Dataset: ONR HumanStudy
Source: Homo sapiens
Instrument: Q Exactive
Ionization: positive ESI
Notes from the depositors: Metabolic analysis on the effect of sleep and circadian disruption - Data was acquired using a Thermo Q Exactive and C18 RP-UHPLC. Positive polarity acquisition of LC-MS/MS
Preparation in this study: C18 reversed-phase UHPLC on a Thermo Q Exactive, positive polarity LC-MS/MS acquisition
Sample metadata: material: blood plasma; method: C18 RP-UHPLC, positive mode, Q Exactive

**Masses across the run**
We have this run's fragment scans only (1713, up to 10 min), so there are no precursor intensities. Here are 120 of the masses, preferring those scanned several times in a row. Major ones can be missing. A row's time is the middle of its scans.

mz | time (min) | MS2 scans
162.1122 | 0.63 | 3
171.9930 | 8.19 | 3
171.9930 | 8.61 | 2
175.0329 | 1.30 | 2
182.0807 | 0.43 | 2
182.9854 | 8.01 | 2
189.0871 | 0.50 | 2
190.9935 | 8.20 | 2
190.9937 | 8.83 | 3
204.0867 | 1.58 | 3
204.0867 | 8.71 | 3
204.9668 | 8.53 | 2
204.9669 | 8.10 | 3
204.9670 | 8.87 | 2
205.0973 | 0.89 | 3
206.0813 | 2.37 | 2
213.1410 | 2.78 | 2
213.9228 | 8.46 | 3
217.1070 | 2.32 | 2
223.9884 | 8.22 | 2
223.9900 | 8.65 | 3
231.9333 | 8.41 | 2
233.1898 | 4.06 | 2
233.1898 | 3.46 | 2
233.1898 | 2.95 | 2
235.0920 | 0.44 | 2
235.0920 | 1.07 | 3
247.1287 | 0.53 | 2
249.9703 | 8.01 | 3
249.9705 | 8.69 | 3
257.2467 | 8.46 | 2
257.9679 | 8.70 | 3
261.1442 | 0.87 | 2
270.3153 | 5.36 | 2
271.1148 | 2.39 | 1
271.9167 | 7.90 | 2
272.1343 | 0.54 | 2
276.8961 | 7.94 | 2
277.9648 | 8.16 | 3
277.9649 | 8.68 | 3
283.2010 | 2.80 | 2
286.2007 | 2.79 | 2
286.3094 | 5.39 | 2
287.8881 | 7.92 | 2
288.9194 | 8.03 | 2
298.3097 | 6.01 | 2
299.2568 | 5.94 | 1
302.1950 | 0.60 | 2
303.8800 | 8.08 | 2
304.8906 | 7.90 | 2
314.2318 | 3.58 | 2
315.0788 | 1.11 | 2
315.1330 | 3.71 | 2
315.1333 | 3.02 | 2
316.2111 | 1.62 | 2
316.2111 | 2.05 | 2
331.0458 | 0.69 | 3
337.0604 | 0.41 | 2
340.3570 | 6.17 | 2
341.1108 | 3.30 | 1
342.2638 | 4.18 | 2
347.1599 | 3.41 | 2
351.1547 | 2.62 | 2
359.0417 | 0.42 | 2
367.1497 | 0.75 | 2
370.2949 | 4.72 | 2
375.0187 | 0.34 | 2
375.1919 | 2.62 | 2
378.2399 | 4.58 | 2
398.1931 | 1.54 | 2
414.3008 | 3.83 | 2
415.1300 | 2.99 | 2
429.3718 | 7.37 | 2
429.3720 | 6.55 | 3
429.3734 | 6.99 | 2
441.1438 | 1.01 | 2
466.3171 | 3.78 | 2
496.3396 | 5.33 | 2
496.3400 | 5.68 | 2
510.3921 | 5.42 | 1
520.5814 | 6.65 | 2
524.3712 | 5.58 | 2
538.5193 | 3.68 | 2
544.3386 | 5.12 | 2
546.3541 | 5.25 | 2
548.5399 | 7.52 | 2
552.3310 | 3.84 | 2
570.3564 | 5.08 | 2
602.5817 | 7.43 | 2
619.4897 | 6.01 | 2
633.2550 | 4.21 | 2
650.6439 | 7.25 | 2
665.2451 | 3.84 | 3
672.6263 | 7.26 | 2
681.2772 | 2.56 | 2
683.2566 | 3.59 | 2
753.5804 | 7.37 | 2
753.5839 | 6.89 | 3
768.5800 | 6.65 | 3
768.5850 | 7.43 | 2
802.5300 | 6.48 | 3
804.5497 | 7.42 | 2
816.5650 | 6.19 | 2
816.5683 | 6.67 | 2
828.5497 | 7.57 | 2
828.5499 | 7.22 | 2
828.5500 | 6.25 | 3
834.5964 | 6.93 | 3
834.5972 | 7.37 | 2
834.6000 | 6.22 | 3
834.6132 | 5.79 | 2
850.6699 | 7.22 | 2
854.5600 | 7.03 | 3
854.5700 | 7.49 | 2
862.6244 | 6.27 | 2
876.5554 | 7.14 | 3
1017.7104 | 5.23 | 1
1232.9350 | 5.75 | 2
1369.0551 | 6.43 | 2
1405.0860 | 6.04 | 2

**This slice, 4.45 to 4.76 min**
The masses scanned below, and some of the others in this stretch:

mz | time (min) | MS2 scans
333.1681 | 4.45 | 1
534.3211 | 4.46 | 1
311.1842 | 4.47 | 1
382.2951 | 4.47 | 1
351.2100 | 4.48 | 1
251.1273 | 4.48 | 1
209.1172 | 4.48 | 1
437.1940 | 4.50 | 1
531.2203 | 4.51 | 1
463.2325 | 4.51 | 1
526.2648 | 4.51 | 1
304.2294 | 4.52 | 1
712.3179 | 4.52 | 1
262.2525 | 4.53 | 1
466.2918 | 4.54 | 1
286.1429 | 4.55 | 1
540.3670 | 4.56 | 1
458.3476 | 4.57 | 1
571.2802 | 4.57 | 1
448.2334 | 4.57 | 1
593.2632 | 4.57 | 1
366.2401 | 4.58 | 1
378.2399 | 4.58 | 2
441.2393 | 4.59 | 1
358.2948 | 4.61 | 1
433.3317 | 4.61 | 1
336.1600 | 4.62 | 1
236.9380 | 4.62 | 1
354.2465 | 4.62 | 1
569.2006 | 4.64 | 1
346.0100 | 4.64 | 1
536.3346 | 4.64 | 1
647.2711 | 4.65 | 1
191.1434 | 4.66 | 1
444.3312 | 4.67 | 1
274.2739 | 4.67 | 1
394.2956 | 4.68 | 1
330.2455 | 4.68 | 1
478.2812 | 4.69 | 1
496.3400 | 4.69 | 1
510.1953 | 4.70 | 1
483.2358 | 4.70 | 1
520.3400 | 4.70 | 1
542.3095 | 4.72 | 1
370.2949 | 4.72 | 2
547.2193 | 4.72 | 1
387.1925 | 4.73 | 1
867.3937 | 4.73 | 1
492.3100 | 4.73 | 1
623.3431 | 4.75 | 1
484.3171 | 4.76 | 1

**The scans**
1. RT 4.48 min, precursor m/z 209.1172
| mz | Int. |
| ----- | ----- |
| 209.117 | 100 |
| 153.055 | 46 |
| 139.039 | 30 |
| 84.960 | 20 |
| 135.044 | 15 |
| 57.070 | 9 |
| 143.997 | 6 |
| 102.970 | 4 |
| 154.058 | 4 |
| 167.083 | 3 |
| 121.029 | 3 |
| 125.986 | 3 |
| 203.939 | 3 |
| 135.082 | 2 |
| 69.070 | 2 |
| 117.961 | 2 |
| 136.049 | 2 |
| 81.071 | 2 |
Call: Tentative composition C12H17O3+. Possibly formed in the source. Estimated probability 0.84.
Assigned peaks: 57.070 = C4H9+ (loss of C8H8O3) | 69.070 = C5H9+ (loss of C7H8O3) | 81.071 = C6H9+ (loss of C6H8O3) | 121.029 = C7H5O2+ (loss of C5H12O) | 135.044 = C8H7O2+ (loss of C4H10O) | 139.039 = C7H7O3+ (loss of C5H10) | 153.055 = C8H9O3+ (loss of C4H8) | 209.117 = precursor

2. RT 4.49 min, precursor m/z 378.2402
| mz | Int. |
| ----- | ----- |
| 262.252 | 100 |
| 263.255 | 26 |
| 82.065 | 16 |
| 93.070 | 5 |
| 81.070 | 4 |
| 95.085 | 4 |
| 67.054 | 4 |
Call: The ion is C18H37NO5P+.

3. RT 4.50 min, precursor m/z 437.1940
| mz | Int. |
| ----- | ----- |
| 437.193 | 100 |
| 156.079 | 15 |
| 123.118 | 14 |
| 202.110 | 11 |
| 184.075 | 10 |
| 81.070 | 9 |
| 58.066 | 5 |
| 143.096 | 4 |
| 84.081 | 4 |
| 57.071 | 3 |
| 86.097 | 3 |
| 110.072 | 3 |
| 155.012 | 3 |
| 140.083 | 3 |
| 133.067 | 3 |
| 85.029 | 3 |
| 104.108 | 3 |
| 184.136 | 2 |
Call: By mass alone: 104.108 C5H14NO+, 86.097 C5H12N+, 85.029 C4H5O2+, 84.081 C5H10N+, 81.070 C6H9+, 58.066 C3H8N+, 57.071 C4H9+. Commonly read as 104.108 (choline), 84.081 (lysine or pipecolate immonium), though other structures fit. Formula: undetermined. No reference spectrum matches.

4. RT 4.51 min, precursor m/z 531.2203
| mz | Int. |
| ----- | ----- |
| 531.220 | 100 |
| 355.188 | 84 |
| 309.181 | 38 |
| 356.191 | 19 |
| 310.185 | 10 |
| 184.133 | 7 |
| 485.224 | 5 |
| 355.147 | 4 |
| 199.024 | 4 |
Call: C26H36NaO10+; most likely C26H36O10 as [M+Na]+. No structure assigned. Estimated probability 0.88.
Assigned peaks: 199.024 = C8H7O6+ | 309.181 = C19H26NaO2+ | 355.188 = C20H28NaO4+ (loss of C6H8O6) | 531.220 = precursor

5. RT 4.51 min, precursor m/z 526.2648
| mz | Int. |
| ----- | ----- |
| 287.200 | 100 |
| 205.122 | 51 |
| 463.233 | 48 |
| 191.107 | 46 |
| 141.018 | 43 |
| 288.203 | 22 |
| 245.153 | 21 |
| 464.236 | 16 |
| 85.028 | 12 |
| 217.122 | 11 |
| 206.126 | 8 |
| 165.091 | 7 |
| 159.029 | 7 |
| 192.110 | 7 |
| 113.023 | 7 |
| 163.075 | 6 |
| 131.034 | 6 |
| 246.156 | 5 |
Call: Elutes with scan 4, and the two masses fit one molecule, C26H36O10, as [M+Na]+ there and [M+NH4]+ here. The ion is then C26H40NO10+.
Assigned peaks: 85.028 = C4H5O2+ | 113.023 = C5H5O3+ | 131.034 = C5H7O4+ | 141.018 = C6H5O4+ | 159.029 = C6H7O5+ | 163.075 = C10H11O2+ | 165.091 = C10H13O2+ | 191.107 = C12H15O2+ | 205.122 = C13H17O2+ | 217.122 = C14H17O2+ | 245.153 = C16H21O2+ | 287.200 = C19H27O2+ | 463.233 = C25H35O8+ (loss of CH5NO2)

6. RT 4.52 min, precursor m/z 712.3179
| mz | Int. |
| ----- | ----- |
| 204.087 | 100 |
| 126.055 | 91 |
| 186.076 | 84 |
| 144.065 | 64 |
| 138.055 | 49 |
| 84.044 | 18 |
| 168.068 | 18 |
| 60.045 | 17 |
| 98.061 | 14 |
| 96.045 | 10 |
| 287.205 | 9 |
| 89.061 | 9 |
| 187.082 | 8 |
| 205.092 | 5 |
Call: By mass alone: 144.065 C6H10NO3+, 126.055 C6H8NO2+, 98.061 C5H8NO+, 96.045 C5H6NO+, 89.061 C4H9O2+, 84.044 C4H6NO+, 60.045 C2H6NO+. Commonly read as 84.044 (glutamate or glutamine fragment), though other structures fit. Formula: undetermined. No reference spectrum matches.

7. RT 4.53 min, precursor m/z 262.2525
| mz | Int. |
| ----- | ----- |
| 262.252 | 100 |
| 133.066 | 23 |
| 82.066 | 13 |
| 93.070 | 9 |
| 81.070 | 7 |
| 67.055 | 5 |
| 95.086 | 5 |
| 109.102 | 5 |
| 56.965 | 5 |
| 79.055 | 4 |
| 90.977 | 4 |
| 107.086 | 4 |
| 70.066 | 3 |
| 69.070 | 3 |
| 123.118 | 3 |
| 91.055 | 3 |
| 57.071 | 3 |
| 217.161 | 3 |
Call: The ion is C18H32N+. Estimated probability 0.93.
Assigned peaks: 57.071 = C4H9+ | 67.055 = C5H7+ (loss of C13H25N) | 69.070 = C5H9+ (loss of C13H23N) | 70.066 = C4H8N+ (loss of C14H24) | 79.055 = C6H7+ (loss of C12H25N) | 81.070 = C6H9+ (loss of C12H23N) | 82.066 = C5H8N+ (loss of C13H24) | 91.055 = C7H7+ (loss of C11H25N) | 93.070 = C7H9+ (loss of C11H23N) | 95.086 = C7H11+ (loss of C11H21N) | 107.086 = C8H11+ (loss of C10H21N) | 109.102 = C8H13+ (loss of C10H19N) | 262.252 = precursor

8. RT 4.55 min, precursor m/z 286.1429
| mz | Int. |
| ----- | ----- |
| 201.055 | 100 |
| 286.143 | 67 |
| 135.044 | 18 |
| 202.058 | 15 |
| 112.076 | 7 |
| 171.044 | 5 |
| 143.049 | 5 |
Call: [M+H]+, C17H19NO3, O=C(C=CC=Cc1ccc2c(c1)OCO2)N1CCCCC1, Piperine [level 2]. Class: Alkaloids and derivatives.
Assigned peaks: 112.076 = C6H10NO+ (*C(=O)N1CCCCC1) | 135.044 = C8H7O2+ (loss of C9H13NO) | 143.049 = C10H7O+ (loss of C7H13NO2) | 171.044 = C11H7O2+ (loss of C6H13NO) | 201.055 = C12H9O3+ (*C(=O)C=CC=Cc1ccc2c(c1)OCO2) | 286.143 = precursor

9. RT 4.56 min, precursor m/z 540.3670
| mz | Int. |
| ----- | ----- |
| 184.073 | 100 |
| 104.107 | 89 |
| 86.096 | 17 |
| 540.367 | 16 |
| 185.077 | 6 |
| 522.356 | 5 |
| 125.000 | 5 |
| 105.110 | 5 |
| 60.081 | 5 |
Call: C26H55NO8P+; most likely C26H54NO8P as [M+H]+. No structure assigned. Estimated probability 0.94. Class: Glycerophospholipids.
Assigned peaks: 60.081 = C3H10N+ | 86.096 = C5H12N+ | 104.107 = C5H14NO+ | 125.000 = C2H6O4P+ | 184.073 = C5H15NO4P+ | 522.356 = C26H53NO7P+ (loss of H2O) | 540.367 = precursor

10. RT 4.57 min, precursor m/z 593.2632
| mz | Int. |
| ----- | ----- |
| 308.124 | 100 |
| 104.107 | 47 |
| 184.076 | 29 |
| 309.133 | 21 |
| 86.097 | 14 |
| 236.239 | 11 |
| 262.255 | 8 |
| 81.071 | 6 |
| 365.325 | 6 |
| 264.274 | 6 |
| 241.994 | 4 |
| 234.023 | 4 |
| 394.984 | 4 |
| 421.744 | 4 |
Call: Appears at about the same time as scan 8, and the two masses fit one molecule, C17H19NO3, as [M+H]+ there and [2M+Na]+ here. So this ion is probably C34H38N2NaO6+.
Assigned peaks: 81.071 = C6H9+ | 86.097 = C5H12N+ | 104.107 = C5H14NO+ | 184.076 = C12H10NO+ | 308.124 = C17H19NNaO3+ | 309.133 = C16H21O6+

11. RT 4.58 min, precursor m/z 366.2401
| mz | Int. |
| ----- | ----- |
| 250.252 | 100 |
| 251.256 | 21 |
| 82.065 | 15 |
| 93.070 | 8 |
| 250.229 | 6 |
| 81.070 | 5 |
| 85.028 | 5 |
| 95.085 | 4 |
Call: C17H37NO5P+; most likely C17H36NO5P as [M+H]+. No structure assigned.

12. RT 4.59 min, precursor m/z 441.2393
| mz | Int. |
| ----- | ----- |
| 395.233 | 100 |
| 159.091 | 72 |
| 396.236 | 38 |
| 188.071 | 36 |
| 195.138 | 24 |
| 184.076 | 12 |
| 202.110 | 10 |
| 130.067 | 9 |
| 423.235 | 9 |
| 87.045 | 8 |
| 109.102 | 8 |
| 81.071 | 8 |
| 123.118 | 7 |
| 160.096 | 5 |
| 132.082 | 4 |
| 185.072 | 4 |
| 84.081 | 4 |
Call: Losses from the precursor: CH2O2 to 395.233. By mass alone: 159.091 C10H11N2+, 123.118 C9H15+, 87.045 C4H7O2+, 81.071 C6H9+. Commonly read as 159.091 (tryptophan immonium), though other structures fit. Formula: undetermined. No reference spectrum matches.

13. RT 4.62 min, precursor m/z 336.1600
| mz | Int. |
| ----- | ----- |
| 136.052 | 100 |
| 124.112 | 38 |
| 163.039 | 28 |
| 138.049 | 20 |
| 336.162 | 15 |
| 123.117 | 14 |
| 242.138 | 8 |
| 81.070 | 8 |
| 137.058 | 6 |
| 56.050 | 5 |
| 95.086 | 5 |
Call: By mass alone: 124.112 C8H14N+, 123.117 C9H15+, 81.070 C6H9+, 56.050 C3H6N+. Formula: undetermined. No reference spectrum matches.

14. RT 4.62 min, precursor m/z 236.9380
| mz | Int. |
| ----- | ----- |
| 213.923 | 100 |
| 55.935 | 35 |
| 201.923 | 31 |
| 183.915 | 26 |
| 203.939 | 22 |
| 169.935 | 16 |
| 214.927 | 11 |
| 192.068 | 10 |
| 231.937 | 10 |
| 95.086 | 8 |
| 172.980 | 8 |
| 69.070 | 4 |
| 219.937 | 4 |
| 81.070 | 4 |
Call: Likely inorganic or metal-containing ion. Estimated probability 0.80.

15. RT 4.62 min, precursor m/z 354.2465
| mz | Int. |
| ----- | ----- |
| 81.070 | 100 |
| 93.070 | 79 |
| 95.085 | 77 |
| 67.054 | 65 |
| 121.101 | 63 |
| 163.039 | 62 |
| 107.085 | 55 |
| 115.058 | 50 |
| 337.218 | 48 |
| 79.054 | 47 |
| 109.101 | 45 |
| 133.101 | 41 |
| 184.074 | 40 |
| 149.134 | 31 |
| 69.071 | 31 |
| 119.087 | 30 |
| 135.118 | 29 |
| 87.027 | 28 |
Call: By mass alone: 133.101 C10H13+, 121.101 C9H13+, 109.101 C8H13+, 107.085 C8H11+, 95.085 C7H11+, 93.070 C7H9+, 81.070 C6H9+, 79.054 C6H7+, 69.071 C5H9+, 67.054 C5H7+. Candidate ion formulas, none certain: C20H36NO2S+, score 0.30; C16H36NO7+, score 0.13. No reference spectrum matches.

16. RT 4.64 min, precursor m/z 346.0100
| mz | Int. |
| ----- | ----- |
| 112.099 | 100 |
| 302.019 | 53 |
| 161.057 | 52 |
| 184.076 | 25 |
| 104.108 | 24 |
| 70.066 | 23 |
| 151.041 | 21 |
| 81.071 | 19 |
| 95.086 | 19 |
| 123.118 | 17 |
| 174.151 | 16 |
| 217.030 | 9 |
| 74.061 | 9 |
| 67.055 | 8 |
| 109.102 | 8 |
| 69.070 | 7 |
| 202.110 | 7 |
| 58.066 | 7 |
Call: Probably not a sample metabolite as such: iron adduct ion, FeC10H14N2O8+. This scan alone may not settle the call. Estimated probability 0.66.

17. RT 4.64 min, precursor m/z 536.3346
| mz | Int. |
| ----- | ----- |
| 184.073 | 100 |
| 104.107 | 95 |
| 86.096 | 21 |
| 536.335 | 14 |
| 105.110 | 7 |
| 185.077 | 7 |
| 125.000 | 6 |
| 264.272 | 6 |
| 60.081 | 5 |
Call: A weak lead: LPC 18:2;O, C26H50NO8P, [M+H]+. Estimated probability 0.95.
Assigned peaks: 60.081 = C3H10N+ | 86.096 = C5H12N+ | 104.107 = C5H14NO+ | 125.000 = C2H6O4P+ | 184.073 = C5H15NO4P+ | 536.335 = precursor

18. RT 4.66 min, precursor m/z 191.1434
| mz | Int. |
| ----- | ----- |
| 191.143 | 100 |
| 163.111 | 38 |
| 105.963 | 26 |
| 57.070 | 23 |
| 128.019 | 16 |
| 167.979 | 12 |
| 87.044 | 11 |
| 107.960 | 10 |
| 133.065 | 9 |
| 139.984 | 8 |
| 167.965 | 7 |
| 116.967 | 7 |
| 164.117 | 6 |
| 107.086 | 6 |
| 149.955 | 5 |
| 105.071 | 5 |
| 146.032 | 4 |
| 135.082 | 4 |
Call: Tentative composition C13H19O+. This scan alone may not settle the call.

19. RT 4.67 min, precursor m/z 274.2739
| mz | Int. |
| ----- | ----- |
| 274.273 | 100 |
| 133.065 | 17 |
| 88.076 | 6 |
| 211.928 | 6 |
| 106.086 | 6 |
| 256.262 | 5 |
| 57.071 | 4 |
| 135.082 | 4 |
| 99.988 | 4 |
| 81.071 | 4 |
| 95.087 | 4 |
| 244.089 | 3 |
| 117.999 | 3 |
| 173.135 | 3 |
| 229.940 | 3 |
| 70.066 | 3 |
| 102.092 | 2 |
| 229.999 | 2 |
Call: The ion is C16H36NO2+.

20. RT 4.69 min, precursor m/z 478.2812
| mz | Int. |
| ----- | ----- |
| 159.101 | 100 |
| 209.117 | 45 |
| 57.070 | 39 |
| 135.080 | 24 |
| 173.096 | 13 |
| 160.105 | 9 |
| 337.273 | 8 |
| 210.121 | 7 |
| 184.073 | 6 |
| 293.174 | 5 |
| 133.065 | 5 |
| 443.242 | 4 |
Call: Tentative composition C26H40NO7+. Estimated probability 0.59.
Assigned peaks: 57.070 = C4H9+ | 133.065 = C9H9O+ | 135.080 = C9H11O+ | 159.101 = C8H15O3+ | 173.096 = C12H13O+ | 209.117 = C12H17O3+ | 293.174 = C17H25O4+ (loss of C9H15NO3) | 337.273 = C21H37O3+ (loss of C5H3NO4) | 443.242 = C26H35O6+ (loss of H2O + NH3)

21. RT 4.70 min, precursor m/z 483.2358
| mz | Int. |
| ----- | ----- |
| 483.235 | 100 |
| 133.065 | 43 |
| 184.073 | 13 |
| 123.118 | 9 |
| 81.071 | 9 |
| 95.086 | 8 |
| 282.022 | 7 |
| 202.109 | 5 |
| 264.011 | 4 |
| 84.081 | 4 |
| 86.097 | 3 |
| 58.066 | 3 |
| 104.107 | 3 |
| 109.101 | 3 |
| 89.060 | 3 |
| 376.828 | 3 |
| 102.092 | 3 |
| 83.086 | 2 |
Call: By mass alone: 109.101 C8H13+, 104.107 C5H14NO+, 102.092 C5H12NO+, 95.086 C7H11+, 89.060 C4H9O2+, 86.097 C5H12N+, 84.081 C5H10N+, 83.086 C6H11+, 81.071 C6H9+, 58.066 C3H8N+. Formula: undetermined. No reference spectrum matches.

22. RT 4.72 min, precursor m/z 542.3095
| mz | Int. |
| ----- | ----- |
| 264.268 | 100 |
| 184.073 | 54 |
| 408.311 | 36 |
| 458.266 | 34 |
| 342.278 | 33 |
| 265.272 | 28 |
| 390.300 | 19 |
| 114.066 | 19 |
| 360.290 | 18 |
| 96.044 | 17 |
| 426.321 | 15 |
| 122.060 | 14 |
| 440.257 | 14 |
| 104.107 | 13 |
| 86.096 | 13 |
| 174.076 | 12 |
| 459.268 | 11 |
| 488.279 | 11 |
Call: Tentative composition C24H49NO10P+. This scan alone may not settle the call. Estimated probability 0.71.
Assigned peaks: 86.096 = C5H12N+ | 96.044 = C5H6NO+ | 104.107 = C5H14NO+ | 122.060 = C7H8NO+ | 174.076 = C7H12NO4+ | 184.073 = C5H15NO4P+ | 264.268 = C18H34N+ | 342.278 = C23H36NO+ | 360.290 = C23H38NO2+ | 440.257 = C23H39NO5P+ | 458.266 = C23H41NO6P+ | 488.279 = C24H43NO7P+ (loss of 3 H2O)

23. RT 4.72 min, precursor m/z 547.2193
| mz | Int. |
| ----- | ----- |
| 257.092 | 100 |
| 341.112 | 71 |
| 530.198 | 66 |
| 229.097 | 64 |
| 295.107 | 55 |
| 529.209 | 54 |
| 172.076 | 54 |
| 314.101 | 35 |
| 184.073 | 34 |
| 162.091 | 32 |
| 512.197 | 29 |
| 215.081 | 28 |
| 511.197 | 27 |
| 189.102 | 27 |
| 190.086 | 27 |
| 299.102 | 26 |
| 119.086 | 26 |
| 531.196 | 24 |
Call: Losses from the precursor: H2O to 529.209, 2 H2O to 511.197. By mass alone: 119.086 C9H11+. Candidate ion formulas, none certain: C34H31N2O5+, score 0.23. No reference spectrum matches.

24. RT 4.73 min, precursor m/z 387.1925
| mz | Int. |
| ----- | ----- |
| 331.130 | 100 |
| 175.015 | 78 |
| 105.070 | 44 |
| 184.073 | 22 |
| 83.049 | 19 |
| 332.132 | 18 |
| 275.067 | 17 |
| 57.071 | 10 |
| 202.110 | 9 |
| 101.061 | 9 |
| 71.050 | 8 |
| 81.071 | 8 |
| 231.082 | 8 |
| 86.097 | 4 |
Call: Tentative composition C21H27N2O5+. This scan alone may not settle the call. Estimated probability 0.74.
Assigned peaks: 57.071 = C4H9+ | 71.050 = C4H7O+ | 81.071 = C6H9+ | 83.049 = C5H7O+ | 86.097 = C5H12N+ | 105.070 = C8H9+ | 275.067 = C13H11N2O5+ (loss of C8H16) | 331.130 = C17H19N2O5+ (loss of C4H8)

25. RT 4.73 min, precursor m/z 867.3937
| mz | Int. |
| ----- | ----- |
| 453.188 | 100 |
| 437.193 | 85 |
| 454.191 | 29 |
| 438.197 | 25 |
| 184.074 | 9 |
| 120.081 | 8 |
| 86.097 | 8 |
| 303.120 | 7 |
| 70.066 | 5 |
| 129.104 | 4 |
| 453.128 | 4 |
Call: By mass alone: 120.081 C8H10N+, 86.097 C5H12N+. Formula: undetermined. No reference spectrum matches.

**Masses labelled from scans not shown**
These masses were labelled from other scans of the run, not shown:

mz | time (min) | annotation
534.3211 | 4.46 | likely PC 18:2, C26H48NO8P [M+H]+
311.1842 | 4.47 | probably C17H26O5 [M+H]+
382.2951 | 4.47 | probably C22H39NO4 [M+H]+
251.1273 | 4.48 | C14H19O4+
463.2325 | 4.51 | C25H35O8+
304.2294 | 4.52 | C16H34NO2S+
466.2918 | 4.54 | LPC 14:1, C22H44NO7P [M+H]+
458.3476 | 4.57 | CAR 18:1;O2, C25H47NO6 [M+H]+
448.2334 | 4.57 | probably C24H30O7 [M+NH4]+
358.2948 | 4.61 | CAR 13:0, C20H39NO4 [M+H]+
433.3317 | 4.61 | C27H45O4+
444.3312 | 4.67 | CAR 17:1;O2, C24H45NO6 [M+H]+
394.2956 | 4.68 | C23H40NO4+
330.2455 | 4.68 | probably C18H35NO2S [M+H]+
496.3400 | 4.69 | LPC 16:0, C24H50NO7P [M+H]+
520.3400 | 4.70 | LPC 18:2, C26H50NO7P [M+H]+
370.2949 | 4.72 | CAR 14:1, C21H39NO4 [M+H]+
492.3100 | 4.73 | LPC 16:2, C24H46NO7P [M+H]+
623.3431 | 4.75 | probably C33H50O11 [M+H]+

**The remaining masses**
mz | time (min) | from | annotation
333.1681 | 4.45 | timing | probably [M+Na]+ of the molecule that gives 311.1842 (C17H26O5)
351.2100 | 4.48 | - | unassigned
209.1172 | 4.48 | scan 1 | tentatively C12H17O3+
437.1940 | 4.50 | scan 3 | unassigned
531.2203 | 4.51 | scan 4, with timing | probably [M+Na]+ of the molecule that gives 526.2648 (C26H36O10)
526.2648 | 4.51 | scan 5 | probably C26H36O10 [M+NH4]+
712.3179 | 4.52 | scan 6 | unassigned
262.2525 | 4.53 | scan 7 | C18H32N+
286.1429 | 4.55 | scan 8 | putatively Piperine, C17H19NO3 [M+H]+
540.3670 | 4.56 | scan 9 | probably C26H54NO8P [M+H]+
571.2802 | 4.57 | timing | probably [2M+H]+ of the molecule that gives 286.1429 (putatively Piperine)
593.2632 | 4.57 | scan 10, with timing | probably [2M+Na]+ of the molecule that gives 286.1429 (putatively Piperine)
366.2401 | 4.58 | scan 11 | probably C17H36NO5P [M+H]+
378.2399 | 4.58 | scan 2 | probably C18H37NO5P+
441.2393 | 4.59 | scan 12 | unassigned
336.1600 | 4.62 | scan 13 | unassigned
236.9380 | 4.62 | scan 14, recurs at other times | probably an inorganic or metal-containing ion (perhaps background, or a peak's tail)
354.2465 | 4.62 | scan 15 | unassigned
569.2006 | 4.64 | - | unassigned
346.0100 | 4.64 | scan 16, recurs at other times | probably an iron adduct ion (perhaps background, or a peak's tail)
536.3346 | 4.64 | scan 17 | tentatively LPC 18:2;O, C26H50NO8P [M+H]+
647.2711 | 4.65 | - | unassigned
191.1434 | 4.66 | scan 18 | tentatively C13H19O+
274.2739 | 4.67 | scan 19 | probably C16H36NO2+
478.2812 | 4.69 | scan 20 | tentatively C26H40NO7+
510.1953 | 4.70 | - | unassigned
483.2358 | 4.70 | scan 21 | unassigned
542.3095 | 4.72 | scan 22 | tentatively C24H49NO10P+
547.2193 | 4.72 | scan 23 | unassigned
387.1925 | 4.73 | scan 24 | tentatively C21H27N2O5+
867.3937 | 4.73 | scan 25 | unassigned
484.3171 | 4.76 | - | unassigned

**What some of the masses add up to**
- At 4.47 min, 2 masses probably come from one molecule, C17H26O5: 311.1842 [M+H]+ and 333.1681 [M+Na]+.
- At 4.51 min, 2 masses probably come from one molecule, C26H36O10: 526.2648 [M+NH4]+ and 531.2203 [M+Na]+.
- At 4.55 min, 3 masses probably come from one molecule, putatively Piperine (C17H19NO3): 286.1429 [M+H]+, 571.2802 [2M+H]+ and 593.2632 [2M+Na]+.